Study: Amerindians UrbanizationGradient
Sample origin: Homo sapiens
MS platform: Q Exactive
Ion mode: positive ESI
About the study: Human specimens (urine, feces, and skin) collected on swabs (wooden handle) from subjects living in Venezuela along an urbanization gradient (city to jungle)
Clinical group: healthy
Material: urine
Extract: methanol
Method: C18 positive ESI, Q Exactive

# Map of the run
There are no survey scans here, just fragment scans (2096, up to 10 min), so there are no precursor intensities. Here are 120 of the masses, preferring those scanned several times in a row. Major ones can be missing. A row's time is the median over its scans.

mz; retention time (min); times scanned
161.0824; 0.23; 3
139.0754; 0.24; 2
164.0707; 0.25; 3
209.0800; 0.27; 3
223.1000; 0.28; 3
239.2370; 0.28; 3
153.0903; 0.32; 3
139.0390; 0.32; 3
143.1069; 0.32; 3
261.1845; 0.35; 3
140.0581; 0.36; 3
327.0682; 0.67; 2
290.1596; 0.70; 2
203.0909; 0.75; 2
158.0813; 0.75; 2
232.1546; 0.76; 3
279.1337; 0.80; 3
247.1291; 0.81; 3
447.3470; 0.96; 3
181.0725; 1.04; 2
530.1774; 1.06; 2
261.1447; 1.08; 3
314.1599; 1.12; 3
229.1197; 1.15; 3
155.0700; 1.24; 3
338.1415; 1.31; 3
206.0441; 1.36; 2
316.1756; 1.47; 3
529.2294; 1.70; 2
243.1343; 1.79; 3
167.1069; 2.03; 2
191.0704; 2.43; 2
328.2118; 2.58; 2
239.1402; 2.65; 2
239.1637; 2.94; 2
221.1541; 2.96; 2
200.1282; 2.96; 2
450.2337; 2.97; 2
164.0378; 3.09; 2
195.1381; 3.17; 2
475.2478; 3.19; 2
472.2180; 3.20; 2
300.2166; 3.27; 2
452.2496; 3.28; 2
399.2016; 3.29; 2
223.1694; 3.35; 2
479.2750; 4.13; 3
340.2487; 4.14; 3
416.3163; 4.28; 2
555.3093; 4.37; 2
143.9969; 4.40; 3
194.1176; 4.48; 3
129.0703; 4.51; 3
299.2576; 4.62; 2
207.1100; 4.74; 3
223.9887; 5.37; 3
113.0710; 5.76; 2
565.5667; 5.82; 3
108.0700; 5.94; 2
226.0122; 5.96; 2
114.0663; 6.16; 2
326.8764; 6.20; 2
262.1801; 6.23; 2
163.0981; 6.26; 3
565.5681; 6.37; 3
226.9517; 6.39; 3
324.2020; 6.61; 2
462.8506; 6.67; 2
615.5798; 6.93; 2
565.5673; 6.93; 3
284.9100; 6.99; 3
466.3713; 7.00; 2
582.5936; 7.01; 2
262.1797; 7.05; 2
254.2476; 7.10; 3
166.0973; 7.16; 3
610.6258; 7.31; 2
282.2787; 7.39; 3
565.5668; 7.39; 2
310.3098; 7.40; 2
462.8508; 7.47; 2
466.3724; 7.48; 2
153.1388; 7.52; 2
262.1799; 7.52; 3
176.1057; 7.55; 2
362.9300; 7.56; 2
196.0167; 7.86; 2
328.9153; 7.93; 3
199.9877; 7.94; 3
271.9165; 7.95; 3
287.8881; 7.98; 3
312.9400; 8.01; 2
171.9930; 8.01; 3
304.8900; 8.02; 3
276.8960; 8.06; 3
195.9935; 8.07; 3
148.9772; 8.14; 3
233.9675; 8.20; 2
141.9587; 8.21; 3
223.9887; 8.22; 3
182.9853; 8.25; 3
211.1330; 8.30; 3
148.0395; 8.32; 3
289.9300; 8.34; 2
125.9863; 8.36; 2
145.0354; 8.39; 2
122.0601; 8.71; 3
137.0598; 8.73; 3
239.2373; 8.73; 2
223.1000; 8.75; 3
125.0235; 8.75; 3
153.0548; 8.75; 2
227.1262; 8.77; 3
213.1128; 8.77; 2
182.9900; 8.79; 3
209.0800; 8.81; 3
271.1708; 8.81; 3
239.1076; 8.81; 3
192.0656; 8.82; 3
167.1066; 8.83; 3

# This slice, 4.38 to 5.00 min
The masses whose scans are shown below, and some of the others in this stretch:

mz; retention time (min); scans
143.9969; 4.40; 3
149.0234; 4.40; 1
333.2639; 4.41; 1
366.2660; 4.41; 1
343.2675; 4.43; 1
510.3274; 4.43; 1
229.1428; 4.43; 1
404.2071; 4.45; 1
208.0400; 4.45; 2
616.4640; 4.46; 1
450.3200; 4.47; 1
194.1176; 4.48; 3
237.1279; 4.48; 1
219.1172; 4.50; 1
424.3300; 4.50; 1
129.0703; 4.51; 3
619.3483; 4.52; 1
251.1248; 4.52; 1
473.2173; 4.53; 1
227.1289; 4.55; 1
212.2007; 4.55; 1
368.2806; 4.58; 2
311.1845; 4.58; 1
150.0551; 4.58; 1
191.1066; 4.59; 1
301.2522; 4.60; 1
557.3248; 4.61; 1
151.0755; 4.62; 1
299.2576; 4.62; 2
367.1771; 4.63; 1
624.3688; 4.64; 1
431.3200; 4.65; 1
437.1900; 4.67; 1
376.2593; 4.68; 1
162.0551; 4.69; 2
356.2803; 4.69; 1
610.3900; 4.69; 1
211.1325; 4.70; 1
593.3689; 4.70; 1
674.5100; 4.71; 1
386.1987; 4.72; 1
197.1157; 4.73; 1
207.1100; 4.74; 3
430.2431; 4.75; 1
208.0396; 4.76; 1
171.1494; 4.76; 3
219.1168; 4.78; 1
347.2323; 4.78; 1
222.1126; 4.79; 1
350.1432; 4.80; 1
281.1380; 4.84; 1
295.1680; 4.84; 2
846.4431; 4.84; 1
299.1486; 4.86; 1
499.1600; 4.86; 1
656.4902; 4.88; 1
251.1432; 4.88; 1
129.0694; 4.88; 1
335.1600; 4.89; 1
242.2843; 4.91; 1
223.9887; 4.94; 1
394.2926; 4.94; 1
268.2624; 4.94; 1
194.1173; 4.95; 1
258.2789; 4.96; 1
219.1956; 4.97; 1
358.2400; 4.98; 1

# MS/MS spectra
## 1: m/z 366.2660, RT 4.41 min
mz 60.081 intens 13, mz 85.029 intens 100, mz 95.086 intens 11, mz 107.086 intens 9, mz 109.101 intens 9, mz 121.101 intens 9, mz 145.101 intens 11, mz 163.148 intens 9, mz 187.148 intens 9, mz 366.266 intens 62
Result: acylcarnitine; CAR 14:3; C21H35NO4; [M+H]+.
Peaks: 60.081: C3H10N+; 85.029: C4H5O2+; 95.086: C7H11+; 107.086: C8H11+; 109.101: C8H13+; 121.101: C9H13+; 145.101: C11H13+; 163.148: C12H19+; 187.148: C14H19+; 366.266: precursor

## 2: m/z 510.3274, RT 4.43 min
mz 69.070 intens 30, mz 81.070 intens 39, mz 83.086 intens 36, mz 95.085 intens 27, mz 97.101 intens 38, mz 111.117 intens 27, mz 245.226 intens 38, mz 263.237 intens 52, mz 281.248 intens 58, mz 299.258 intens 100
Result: Likely formula C24H44O10 ([M+NH4]+, ion C24H48NO10+). Confidence 0.93.
Peaks: 69.070: C5H9+; 81.070: C6H9+; 83.086: C6H11+; 95.085: C7H11+; 97.101: C7H13+; 111.117: C8H15+; 245.226: C18H29+; 263.237: C18H31O+; 281.248: C18H33O2+; 299.258: C18H35O3+

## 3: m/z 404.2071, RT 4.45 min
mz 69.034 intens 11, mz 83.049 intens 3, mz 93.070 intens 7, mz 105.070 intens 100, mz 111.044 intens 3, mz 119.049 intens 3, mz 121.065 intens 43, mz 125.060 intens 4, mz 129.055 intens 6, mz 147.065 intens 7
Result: Likely formula C22H26O6 ([M+NH4]+, ion C22H30NO6+). Confidence 0.98.
Peaks: 69.034: C4H5O+; 93.070: C7H9+; 105.070: C8H9+; 121.065: C8H9O+; 129.055: C6H9O3+; 147.065: C6H11O4+
Candidates for C22H26O6 [M+NH4]+, with the chance of each: 47% Cc1ccc(C2OC3COC(c4ccc(C)cc4)OC3C(C(O)CO)O2)cc1; 9% Cc1ccc(C2OCC(C(O)C(O)C3COC(c4ccc(C)cc4)O3)O2)cc1; 4% Cc1ccccc1C1OC2COC(c3ccccc3C)OC2C(C(O)CO)O1; 3% Cc1ccc(C2OCC(C3OC(c4ccc(C)cc4)OC3C(O)CO)O2)cc1; 37% none of these

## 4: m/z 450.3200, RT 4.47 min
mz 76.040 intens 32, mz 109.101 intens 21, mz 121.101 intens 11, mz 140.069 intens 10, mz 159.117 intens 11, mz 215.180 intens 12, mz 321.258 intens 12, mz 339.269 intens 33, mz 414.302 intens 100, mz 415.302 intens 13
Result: Tentative: Glycoursodeoxycholic acid (C26H43NO5, [M+H]+), CC(CCC(=O)NCC(=O)O)C1CCC2C3C(O)CC4CC(O)CCC4(C)C3CCC12C, or a close isomer. Alternative with the same formula: glycodeoxycholic acid (CC(CCC(=O)NCC(=O)O)C1CCC2C3CCC4CC(O)CCC4(C)C3CC(O)C12C).
Peaks: 76.040: C2H6NO2+; 109.101: C8H13+; 121.101: C9H13+; 159.117: C12H15+; 215.180: C16H23+; 321.258: C24H33+; 339.269: C24H35O+; 414.302: C26H40NO3+ loss of 2 H2O

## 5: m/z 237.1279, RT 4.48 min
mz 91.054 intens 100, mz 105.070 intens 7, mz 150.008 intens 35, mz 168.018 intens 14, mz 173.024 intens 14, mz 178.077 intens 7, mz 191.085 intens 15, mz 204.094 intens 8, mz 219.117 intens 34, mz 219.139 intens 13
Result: Likely formula C17H16O ([M+H]+, ion C17H17O+). Confidence 0.76.
Peaks: 91.054: C7H7+; 105.070: C8H9+; 191.085: C15H11+ loss of C2H6O; 219.117: C17H15+ loss of H2O
Candidates for C17H16O [M+H]+, with the chance of each: 11% OCC1CC2c3ccccc3C1c1ccccc12; 10% OCC12CCC(c3ccccc31)c1ccccc12; 79% none of these

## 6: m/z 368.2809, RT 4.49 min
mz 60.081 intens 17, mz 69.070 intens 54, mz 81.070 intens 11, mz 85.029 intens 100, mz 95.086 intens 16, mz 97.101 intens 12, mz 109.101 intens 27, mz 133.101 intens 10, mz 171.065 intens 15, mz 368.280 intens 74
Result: The ion is C21H38NO4+. Confidence 1.00. Likely class: Fatty Acyls.
Peaks: 60.081: C3H10N+; 69.070: C5H9+; 81.070: C6H9+; 85.029: C4H5O2+; 95.086: C7H11+; 97.101: C7H13+; 109.101: C8H13+; 133.101: C10H13+; 171.065: C8H11O4+; 368.280: precursor

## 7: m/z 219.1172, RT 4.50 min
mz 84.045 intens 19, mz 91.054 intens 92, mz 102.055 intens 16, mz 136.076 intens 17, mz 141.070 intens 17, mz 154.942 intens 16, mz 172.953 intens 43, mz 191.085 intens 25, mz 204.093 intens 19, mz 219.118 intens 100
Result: Appears at about the same time as scan 5, and the two masses fit one molecule, C17H16O, as [M+H]+ there and [M+H-H2O]+ here. So this ion is probably C17H15+.
Peaks: 91.054: C7H7+; 141.070: C11H9+ loss of C6H6; 191.085: C15H11+ loss of C2H4; 204.093: C16H12+•; 219.118: precursor

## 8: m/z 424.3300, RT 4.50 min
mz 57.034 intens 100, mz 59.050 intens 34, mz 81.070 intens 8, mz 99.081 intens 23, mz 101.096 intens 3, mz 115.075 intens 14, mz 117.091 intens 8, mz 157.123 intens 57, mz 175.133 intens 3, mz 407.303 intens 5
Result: [M+NH4]+ of C21H42O7; best candidate, uncertain: C=CCOCC(C)OCC(C)OCC(C)OCC(C)OCC(C)OCC(C)O. Confidence 0.61. Likely class: Organooxygen compounds.
Peaks: 57.034: C3H5O+; 59.050: C3H7O+; 81.070: C6H9+; 99.081: C6H11O+; 115.075: C6H11O2+; 117.091: C6H13O2+; 157.123: C9H17O2+; 407.303: C21H43O7+ loss of NH3
Candidates for C21H42O7 [M+NH4]+, with the chance of each: 61% C=CCOCC(C)OCC(C)OCC(C)OCC(C)OCC(C)OCC(C)O; 3% C=CCOC(C)COC(C)COC(C)COC(C)COC(C)COC(C)CO (in silico); 36% none of these

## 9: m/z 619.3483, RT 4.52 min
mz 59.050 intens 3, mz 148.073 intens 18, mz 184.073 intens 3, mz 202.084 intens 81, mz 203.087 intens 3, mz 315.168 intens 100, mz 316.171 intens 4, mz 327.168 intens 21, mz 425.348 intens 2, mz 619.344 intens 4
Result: Likely Stercobilinogen, CCC1C(=O)NC(Cc2[nH]c(Cc3[nH]c(CC4NC(=O)C(C)C4CC)c(C)c3CCC(=O)O)c(CCC(=O)O)c2C)C1C (C33H48N4O6, [M+Na]+). Confidence 0.77.
Peaks: 148.073: C7H11NNaO+; 202.084: C10H13NNaO2+; 619.344: precursor
Candidates for C33H48N4O6 [M+Na]+, with the chance of each: 77% Stercobilinogen, CCC1C(=O)NC(Cc2[nH]c(Cc3[nH]c(CC4NC(=O)C(C)C4CC)c(C)c3CCC(=O)O)c(CCC(=O)O)c2C)C1C; 23% none of these

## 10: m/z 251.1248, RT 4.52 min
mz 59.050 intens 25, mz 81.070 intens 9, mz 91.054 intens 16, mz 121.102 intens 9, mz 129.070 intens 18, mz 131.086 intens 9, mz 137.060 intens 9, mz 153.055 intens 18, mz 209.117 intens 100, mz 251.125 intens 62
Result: Best ion formula, uncertain: C12H20NaO4+. This ion alone may not settle the call. Confidence 0.70.
Peaks: 59.050: C3H7O+; 81.070: C6H9+; 91.054: C7H7+; 121.102: C9H13+; 129.070: C10H9+; 131.086: C10H11+; 137.060: C8H9O2+; 153.055: C8H9O3+; 209.117: C12H17O3+; 251.125: precursor

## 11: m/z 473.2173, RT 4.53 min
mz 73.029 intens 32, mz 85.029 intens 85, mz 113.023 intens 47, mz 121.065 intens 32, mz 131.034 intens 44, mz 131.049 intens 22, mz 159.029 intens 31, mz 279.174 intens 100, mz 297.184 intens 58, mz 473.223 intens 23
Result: Likely formula C26H32O8 ([M+H]+, ion C26H33O8+). Confidence 0.71.
Peaks: 73.029: C3H5O2+; 85.029: C4H5O2+; 113.023: C5H5O3+; 121.065: C8H9O+; 131.034: C5H7O4+; 131.049: C9H7O+; 159.029: C6H7O5+; 279.174: C20H23O+; 473.223: precursor
Candidates for C26H32O8 [M+H]+, with the chance of each: 30% Ethynyl Estradiol 3-, C#CC1(O)CCC2C3CCc4cc(OC5OC(C(=O)O)C(O)C(O)C5O)ccc4C3CCC21C; 12% C#CC1(OC2OC(C(=O)O)C(O)C(O)C2O)CCC2C3CCc4cc(O)ccc4C3CCC21C; 58% none of these

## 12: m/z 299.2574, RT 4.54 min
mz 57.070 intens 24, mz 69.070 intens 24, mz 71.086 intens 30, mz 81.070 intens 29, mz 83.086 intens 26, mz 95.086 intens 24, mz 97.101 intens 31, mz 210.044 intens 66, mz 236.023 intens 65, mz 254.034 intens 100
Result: Likely formula C18H34O3 ([M+H]+, ion C18H35O3+). Some main peaks are unassigned, so the spectrum may be mixed.

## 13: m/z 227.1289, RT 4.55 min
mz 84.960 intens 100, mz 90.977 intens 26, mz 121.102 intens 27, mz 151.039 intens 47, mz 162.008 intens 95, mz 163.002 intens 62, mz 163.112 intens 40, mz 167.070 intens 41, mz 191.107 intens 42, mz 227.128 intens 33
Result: Best ion formula, uncertain: C12H19O4+. This scan alone may not settle the call. Some main peaks are unassigned, so the spectrum may be mixed.

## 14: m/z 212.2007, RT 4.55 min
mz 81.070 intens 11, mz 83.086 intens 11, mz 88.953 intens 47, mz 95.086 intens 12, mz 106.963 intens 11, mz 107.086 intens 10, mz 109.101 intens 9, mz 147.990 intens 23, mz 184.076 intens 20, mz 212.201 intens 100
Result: Small ions: 109.101 C8H13+, 95.086 C7H11+, 83.086 C6H11+, 81.070 C6H9+.

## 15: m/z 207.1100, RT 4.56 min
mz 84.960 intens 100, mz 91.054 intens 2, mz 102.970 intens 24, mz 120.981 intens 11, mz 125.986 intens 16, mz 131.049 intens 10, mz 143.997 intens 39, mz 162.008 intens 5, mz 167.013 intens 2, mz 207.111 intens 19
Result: Best ion formula, uncertain: C9H16N2NaO2+. This ion alone may not settle the call. Some main peaks are unassigned, so the spectrum may be mixed.

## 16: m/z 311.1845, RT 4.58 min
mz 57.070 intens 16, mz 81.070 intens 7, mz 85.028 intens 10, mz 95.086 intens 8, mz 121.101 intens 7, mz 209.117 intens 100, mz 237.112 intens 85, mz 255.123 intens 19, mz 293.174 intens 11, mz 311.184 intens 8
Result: Likely formula C17H26O5 ([M+H]+, ion C17H27O5+). Confidence 0.86.
Peaks: 57.070: C4H9+; 81.070: C6H9+; 85.028: C4H5O2+; 95.086: C7H11+; 121.101: C9H13+; 209.117: C12H17O3+; 237.112: C13H17O4+ loss of C4H10O; 255.123: C13H19O5+ loss of C4H8; 293.174: C17H25O4+ loss of H2O; 311.184: precursor

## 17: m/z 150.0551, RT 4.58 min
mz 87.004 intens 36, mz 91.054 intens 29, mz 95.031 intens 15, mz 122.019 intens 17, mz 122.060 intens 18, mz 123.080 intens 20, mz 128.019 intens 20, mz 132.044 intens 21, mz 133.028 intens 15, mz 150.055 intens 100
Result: The ion is C8H8NO2+.

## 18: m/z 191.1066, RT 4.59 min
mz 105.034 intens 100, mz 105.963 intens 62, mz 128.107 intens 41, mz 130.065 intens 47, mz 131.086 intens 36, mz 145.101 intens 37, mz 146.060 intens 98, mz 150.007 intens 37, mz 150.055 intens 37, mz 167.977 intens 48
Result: The ion is C12H15O2+. This scan alone may not settle the call. Some main peaks are unassigned, so the spectrum may be mixed.

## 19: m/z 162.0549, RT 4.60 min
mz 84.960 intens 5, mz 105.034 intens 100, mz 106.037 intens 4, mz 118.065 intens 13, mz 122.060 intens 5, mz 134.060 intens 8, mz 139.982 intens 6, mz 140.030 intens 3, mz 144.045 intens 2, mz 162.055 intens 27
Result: The ion is C9H8NO2+. Confidence 0.99.
Peaks: 105.034: C7H5O+ loss of C2H3NO; 118.065: C8H8N+ loss of CO2; 134.060: C8H8NO+ loss of CO; 162.055: precursor

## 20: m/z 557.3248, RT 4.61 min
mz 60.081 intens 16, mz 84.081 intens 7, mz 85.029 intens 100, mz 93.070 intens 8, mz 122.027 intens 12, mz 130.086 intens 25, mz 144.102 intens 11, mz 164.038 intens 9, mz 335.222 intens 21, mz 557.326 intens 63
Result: Small ions: 144.102 C7H14NO2+, 93.070 C7H9+, 85.029 C4H5O2+, 84.081 C5H10N+, 60.081 C3H10N+.

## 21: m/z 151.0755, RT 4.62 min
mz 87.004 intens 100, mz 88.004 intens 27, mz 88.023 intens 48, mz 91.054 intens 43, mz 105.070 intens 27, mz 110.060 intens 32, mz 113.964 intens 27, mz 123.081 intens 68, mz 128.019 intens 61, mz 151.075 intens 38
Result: The ion is C9H11O2+. May be an in-source fragment.

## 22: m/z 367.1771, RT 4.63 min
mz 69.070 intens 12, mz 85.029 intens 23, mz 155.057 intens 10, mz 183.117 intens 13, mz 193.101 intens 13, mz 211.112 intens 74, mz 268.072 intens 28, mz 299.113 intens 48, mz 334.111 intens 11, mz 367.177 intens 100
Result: Ranked ion formulas (unconfirmed): C20H23N4O3+ 0.45. Small ions: 85.029 C4H5O2+, 69.070 C5H9+.

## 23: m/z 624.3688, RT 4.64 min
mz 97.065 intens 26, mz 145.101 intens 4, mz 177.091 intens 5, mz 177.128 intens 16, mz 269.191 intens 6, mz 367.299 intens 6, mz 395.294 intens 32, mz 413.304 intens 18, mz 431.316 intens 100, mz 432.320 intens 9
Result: Ranked ion formulas (unconfirmed): C28H54N3O12+ 0.08. Small ions: 97.065 C6H9O+.

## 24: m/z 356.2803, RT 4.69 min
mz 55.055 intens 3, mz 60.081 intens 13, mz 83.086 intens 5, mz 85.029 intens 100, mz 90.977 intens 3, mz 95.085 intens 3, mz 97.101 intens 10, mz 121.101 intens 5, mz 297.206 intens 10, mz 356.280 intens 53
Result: Lipid: CAR 13:1 (C20H37NO4, [M+H]+).
Peaks: 60.081: C3H10N+; 83.086: C6H11+; 85.029: C4H5O2+; 97.101: C7H13+; 121.101: C9H13+; 297.206: C17H29O4+ loss of C3H9N; 356.280: precursor

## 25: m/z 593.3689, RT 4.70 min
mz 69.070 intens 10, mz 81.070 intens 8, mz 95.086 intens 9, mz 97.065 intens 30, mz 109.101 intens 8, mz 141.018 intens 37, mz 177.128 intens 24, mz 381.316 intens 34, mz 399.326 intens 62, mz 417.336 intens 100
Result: Likely formula C33H52O9 ([M+H]+, ion C33H53O9+). Confidence 0.97.
Peaks: 69.070: C5H9+; 81.070: C6H9+; 95.086: C7H11+; 97.065: C6H9O+; 109.101: C8H13+; 141.018: C6H5O4+; 177.128: C12H17O+; 381.316: C27H41O+; 399.326: C27H43O2+; 417.336: C27H45O3+

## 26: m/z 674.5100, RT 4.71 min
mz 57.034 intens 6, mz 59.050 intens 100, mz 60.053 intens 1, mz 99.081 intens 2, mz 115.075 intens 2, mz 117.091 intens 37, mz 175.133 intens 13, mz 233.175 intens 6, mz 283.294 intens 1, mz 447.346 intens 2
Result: C33H68O12, seen as [M+NH4]+; assigned to PPG (11), CC(O)COC(C)COC(C)COC(C)COC(C)COC(C)COC(C)COC(C)COC(C)COC(C)COC(C)CO. Confidence 0.94.
Peaks: 57.034: C3H5O+; 59.050: C3H7O+; 117.091: C6H13O2+; 175.133: C9H19O3+; 233.175: C12H25O4+
Candidates for C33H68O12 [M+NH4]+, with the chance of each: 94% PPG (11), CC(O)COC(C)COC(C)COC(C)COC(C)COC(C)COC(C)COC(C)COC(C)COC(C)COC(C)CO; 6% none of these

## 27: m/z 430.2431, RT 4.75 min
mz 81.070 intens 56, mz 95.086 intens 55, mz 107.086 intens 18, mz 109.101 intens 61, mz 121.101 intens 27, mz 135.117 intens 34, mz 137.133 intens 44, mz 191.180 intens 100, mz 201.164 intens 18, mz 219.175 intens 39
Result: Likely formula C21H32O8 ([M+NH4]+, ion C21H36NO8+). Confidence 0.96.
Peaks: 81.070: C6H9+; 95.086: C7H11+; 107.086: C8H11+; 109.101: C8H13+; 121.101: C9H13+; 135.117: C10H15+; 137.133: C10H17+; 191.180: C14H23+; 201.164: C15H21+; 219.175: C15H23O+

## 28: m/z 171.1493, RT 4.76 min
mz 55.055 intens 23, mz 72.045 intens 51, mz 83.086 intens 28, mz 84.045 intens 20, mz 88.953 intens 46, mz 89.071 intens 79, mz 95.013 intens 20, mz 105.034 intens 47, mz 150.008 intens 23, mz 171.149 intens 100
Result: Likely formula C9H18N2O ([M+H]+, ion C9H19N2O+). Confidence 0.90.
Peaks: 55.055: C4H7+; 72.045: C3H6NO+ loss of C6H13N; 83.086: C6H11+ loss of C3H8N2O; 84.045: C4H6NO+ loss of C5H13N; 89.071: C3H9N2O+ loss of C6H10; 171.149: precursor

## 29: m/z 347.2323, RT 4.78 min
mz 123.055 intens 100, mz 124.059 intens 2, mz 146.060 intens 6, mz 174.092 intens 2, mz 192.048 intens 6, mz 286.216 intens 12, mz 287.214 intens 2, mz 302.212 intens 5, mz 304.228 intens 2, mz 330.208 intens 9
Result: Best formula C20H30N2O3 as [M+H]+; not identified further.
Peaks: 123.055: C6H7N2O+; 146.060: C9H8NO+; 286.216: C19H28NO+ loss of CH3NO2; 302.212: C19H28NO2+ loss of CH3NO; 330.208: C20H28NO3+ loss of NH3

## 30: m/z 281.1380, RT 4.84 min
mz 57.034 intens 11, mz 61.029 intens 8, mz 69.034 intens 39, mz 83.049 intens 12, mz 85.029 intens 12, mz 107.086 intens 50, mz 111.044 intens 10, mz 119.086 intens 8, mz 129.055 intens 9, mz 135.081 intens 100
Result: The ion is C15H21O5+. Confidence 1.00.
Peaks: 57.034: C3H5O+; 61.029: C2H5O2+; 69.034: C4H5O+; 83.049: C5H7O+; 85.029: C4H5O2+; 107.086: C8H11+; 111.044: C6H7O2+; 119.086: C9H11+; 129.055: C6H9O3+; 135.081: C9H11O+
Candidates for C15H22O6 [M+H-H2O]+, with the chance of each: 27% Cc1ccc(C2OC(CO)C(O)C(C(O)CO)O2)cc1C; 9% Cc1ccc(C2OCC(O)C(C(O)C(O)CO)O2)cc1C; 7% Cc1ccc(C2OCC(O)C(C(O)C(O)CO)O2)c(C)c1; 57% none of these

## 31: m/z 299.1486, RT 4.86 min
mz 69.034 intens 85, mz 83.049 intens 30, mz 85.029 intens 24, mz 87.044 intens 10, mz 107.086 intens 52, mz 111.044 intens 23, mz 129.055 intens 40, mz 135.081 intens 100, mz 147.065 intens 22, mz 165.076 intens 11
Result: Likely formula C15H22O6 ([M+H]+, ion C15H23O6+). Confidence 0.98.
Peaks: 69.034: C4H5O+; 83.049: C5H7O+; 85.029: C4H5O2+; 87.044: C4H7O2+; 107.086: C8H11+; 111.044: C6H7O2+; 129.055: C6H9O3+; 135.081: C9H11O+; 147.065: C6H11O4+; 165.076: C6H13O5+
Candidates for C15H22O6 [M+H]+, with the chance of each: 14% Cc1ccc(C2OCC(O)C(C(O)C(O)CO)O2)cc1C; 11% Cc1ccc(C2OC(CO)C(O)C(C(O)CO)O2)cc1C; 5% Cc1ccc(C2OCC(O)C(C(O)C(O)CO)O2)c(C)c1; 70% none of these

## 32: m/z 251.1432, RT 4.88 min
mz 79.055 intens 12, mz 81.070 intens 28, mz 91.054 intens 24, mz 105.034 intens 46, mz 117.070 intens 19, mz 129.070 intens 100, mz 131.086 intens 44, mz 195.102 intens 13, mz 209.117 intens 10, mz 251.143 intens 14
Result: The ion is C18H19O+. Confidence 0.99.
Peaks: 79.055: C6H7+; 81.070: C6H9+; 91.054: C7H7+; 105.034: C7H5O+; 117.070: C9H9+; 129.070: C10H9+; 131.086: C10H11+; 251.143: precursor

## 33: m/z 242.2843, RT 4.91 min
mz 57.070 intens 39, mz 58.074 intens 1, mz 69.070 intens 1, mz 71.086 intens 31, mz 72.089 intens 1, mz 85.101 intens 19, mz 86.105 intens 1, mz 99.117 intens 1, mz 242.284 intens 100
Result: The ion is C16H36N+. Confidence 1.00.
Peaks: 57.070: C4H9+; 71.086: C5H11+; 85.101: C6H13+; 242.284: precursor

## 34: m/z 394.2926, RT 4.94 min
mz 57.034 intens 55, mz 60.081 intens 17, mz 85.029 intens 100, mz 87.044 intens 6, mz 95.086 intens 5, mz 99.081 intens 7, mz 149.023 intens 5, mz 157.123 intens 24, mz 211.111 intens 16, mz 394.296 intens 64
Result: Best ion formula, uncertain: C23H40NO4+. Confidence 0.79.
Peaks: 57.034: C3H5O+; 60.081: C3H10N+; 85.029: C4H5O2+; 87.044: C4H7O2+; 95.086: C7H11+; 99.081: C6H11O+; 149.023: C8H5O3+; 157.123: C9H17O2+; 211.111: C15H15O+; 394.296: precursor

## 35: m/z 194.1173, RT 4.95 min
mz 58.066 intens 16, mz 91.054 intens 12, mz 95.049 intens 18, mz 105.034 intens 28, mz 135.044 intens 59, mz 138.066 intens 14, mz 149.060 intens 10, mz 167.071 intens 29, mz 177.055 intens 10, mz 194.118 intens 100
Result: The ion is C11H16NO2+. Confidence 0.97.
Peaks: 58.066: C3H8N+; 91.054: C7H7+; 95.049: C6H7O+ loss of C5H9NO; 105.034: C7H5O+ loss of C4H11NO; 135.044: C8H7O2+ loss of C3H9N; 149.060: C9H9O2+ loss of C2H7N; 194.118: precursor

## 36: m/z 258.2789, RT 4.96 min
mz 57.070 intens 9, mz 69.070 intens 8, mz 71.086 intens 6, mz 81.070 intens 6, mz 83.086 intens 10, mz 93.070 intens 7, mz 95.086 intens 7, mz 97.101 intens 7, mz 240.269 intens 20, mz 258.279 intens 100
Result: The ion is C16H36NO+. Confidence 0.95.
Peaks: 57.070: C4H9+; 69.070: C5H9+; 71.086: C5H11+; 81.070: C6H9+; 83.086: C6H11+; 95.086: C7H11+; 97.101: C7H13+; 240.269: C16H34N+ loss of H2O; 258.279: precursor

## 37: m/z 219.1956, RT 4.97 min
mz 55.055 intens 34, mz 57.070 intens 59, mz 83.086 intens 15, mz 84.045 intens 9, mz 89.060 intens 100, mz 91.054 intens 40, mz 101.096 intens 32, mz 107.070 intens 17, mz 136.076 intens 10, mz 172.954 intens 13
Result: Likely formula C12H26O3 ([M+H]+, ion C12H27O3+). Confidence 1.00.
Peaks: 55.055: C4H7+; 57.070: C4H9+; 83.086: C6H11+; 101.096: C6H13O+; 107.070: C4H11O3+
Candidates for C12H26O3 [M+H]+, with the chance of each: 38% 1-[2-(2-butoxyethoxy)ethoxy]butane, CCCCOCCOCCOCCCC; 62% none of these

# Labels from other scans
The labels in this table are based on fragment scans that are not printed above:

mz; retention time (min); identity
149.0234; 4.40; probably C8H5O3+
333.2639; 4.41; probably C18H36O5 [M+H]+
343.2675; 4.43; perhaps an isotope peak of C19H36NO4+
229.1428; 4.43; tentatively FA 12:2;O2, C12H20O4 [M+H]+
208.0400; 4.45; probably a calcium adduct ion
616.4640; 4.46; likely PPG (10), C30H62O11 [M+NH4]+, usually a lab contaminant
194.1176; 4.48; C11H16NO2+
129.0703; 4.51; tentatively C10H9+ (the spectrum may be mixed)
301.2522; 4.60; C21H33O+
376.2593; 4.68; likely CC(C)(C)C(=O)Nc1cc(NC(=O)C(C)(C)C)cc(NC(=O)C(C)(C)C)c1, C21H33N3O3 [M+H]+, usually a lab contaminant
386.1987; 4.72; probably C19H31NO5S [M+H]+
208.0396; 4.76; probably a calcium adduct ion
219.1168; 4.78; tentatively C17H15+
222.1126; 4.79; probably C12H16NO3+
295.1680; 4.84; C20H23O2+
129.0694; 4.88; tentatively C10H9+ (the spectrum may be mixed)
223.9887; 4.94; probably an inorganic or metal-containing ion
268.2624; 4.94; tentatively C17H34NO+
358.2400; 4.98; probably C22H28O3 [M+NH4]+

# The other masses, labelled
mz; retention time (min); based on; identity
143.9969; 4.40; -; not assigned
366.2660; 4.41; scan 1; CAR 14:3, C21H35NO4 [M+H]+
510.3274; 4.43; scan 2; probably C24H44O10 [M+NH4]+
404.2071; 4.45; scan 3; probably C22H26O6 [M+NH4]+
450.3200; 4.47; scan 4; tentatively Glycoursodeoxycholic acid or an isomer, C26H43NO5 [M+H]+
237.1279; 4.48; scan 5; probably C17H16O [M+H]+
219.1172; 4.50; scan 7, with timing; probably [M+H-H2O]+ of the molecule that gives 237.1279 (C17H16O)
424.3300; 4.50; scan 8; tentatively C=CCOCC(C)OCC(C)OCC(C)OCC(C)OCC(C)OCC(C)O, C21H42O7 [M+NH4]+, usually a lab contaminant
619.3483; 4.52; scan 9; likely Stercobilinogen, C33H48N4O6 [M+Na]+
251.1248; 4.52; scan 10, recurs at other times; tentatively C12H20NaO4+ (perhaps background, or a peak's tail)
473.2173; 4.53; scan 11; probably C26H32O8 [M+H]+
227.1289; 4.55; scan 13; tentatively C12H19O4+ (the spectrum may be mixed)
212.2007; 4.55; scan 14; not assigned
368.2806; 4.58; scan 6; C21H38NO4+
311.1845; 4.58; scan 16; probably C17H26O5 [M+H]+
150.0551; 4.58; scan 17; probably C8H8NO2+
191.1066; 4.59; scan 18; probably C12H15O2+ (the spectrum may be mixed)
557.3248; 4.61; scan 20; not assigned
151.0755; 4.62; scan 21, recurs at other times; probably C9H11O2+ (perhaps background, or a peak's tail)
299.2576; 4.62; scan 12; probably C18H34O3 [M+H]+ (the spectrum may be mixed)
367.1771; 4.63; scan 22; not assigned
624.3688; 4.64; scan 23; not assigned
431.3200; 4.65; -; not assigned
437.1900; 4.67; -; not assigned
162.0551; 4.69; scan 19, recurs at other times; C9H8NO2+ (perhaps background, or a peak's tail)
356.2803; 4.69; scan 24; CAR 13:1, C20H37NO4 [M+H]+
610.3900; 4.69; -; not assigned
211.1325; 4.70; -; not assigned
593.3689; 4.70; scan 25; probably C33H52O9 [M+H]+
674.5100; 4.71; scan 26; PPG (11), C33H68O12 [M+NH4]+, usually a lab contaminant
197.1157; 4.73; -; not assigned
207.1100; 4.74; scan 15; tentatively C9H16N2NaO2+ (the spectrum may be mixed)
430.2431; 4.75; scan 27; probably C21H32O8 [M+NH4]+
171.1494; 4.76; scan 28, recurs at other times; probably C9H18N2O [M+H]+ (perhaps background, or a peak's tail)
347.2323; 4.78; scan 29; probably C20H30N2O3 [M+H]+
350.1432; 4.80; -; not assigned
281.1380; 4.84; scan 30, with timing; probably [M+H-H2O]+ of the molecule that gives 299.1486 (C15H22O6)
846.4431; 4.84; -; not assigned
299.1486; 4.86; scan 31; probably C15H22O6 [M+H]+
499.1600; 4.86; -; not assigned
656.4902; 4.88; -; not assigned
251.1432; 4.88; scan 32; C18H19O+
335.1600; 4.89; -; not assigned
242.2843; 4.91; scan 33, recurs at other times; C16H36N+ (perhaps background, or a peak's tail)
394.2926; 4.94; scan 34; tentatively C23H40NO4+
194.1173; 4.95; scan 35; C11H16NO2+
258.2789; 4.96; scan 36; C16H36NO+
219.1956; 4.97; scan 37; probably C12H26O3 [M+H]+

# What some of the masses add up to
- At 4.48 min, 2 masses probably come from one molecule, C17H16O: 237.1279 [M+H]+ and 219.1172 [M+H-H2O]+.
- At 4.86 min, 2 masses probably come from one molecule, C15H22O6: 299.1486 [M+H]+ and 281.1380 [M+H-H2O]+.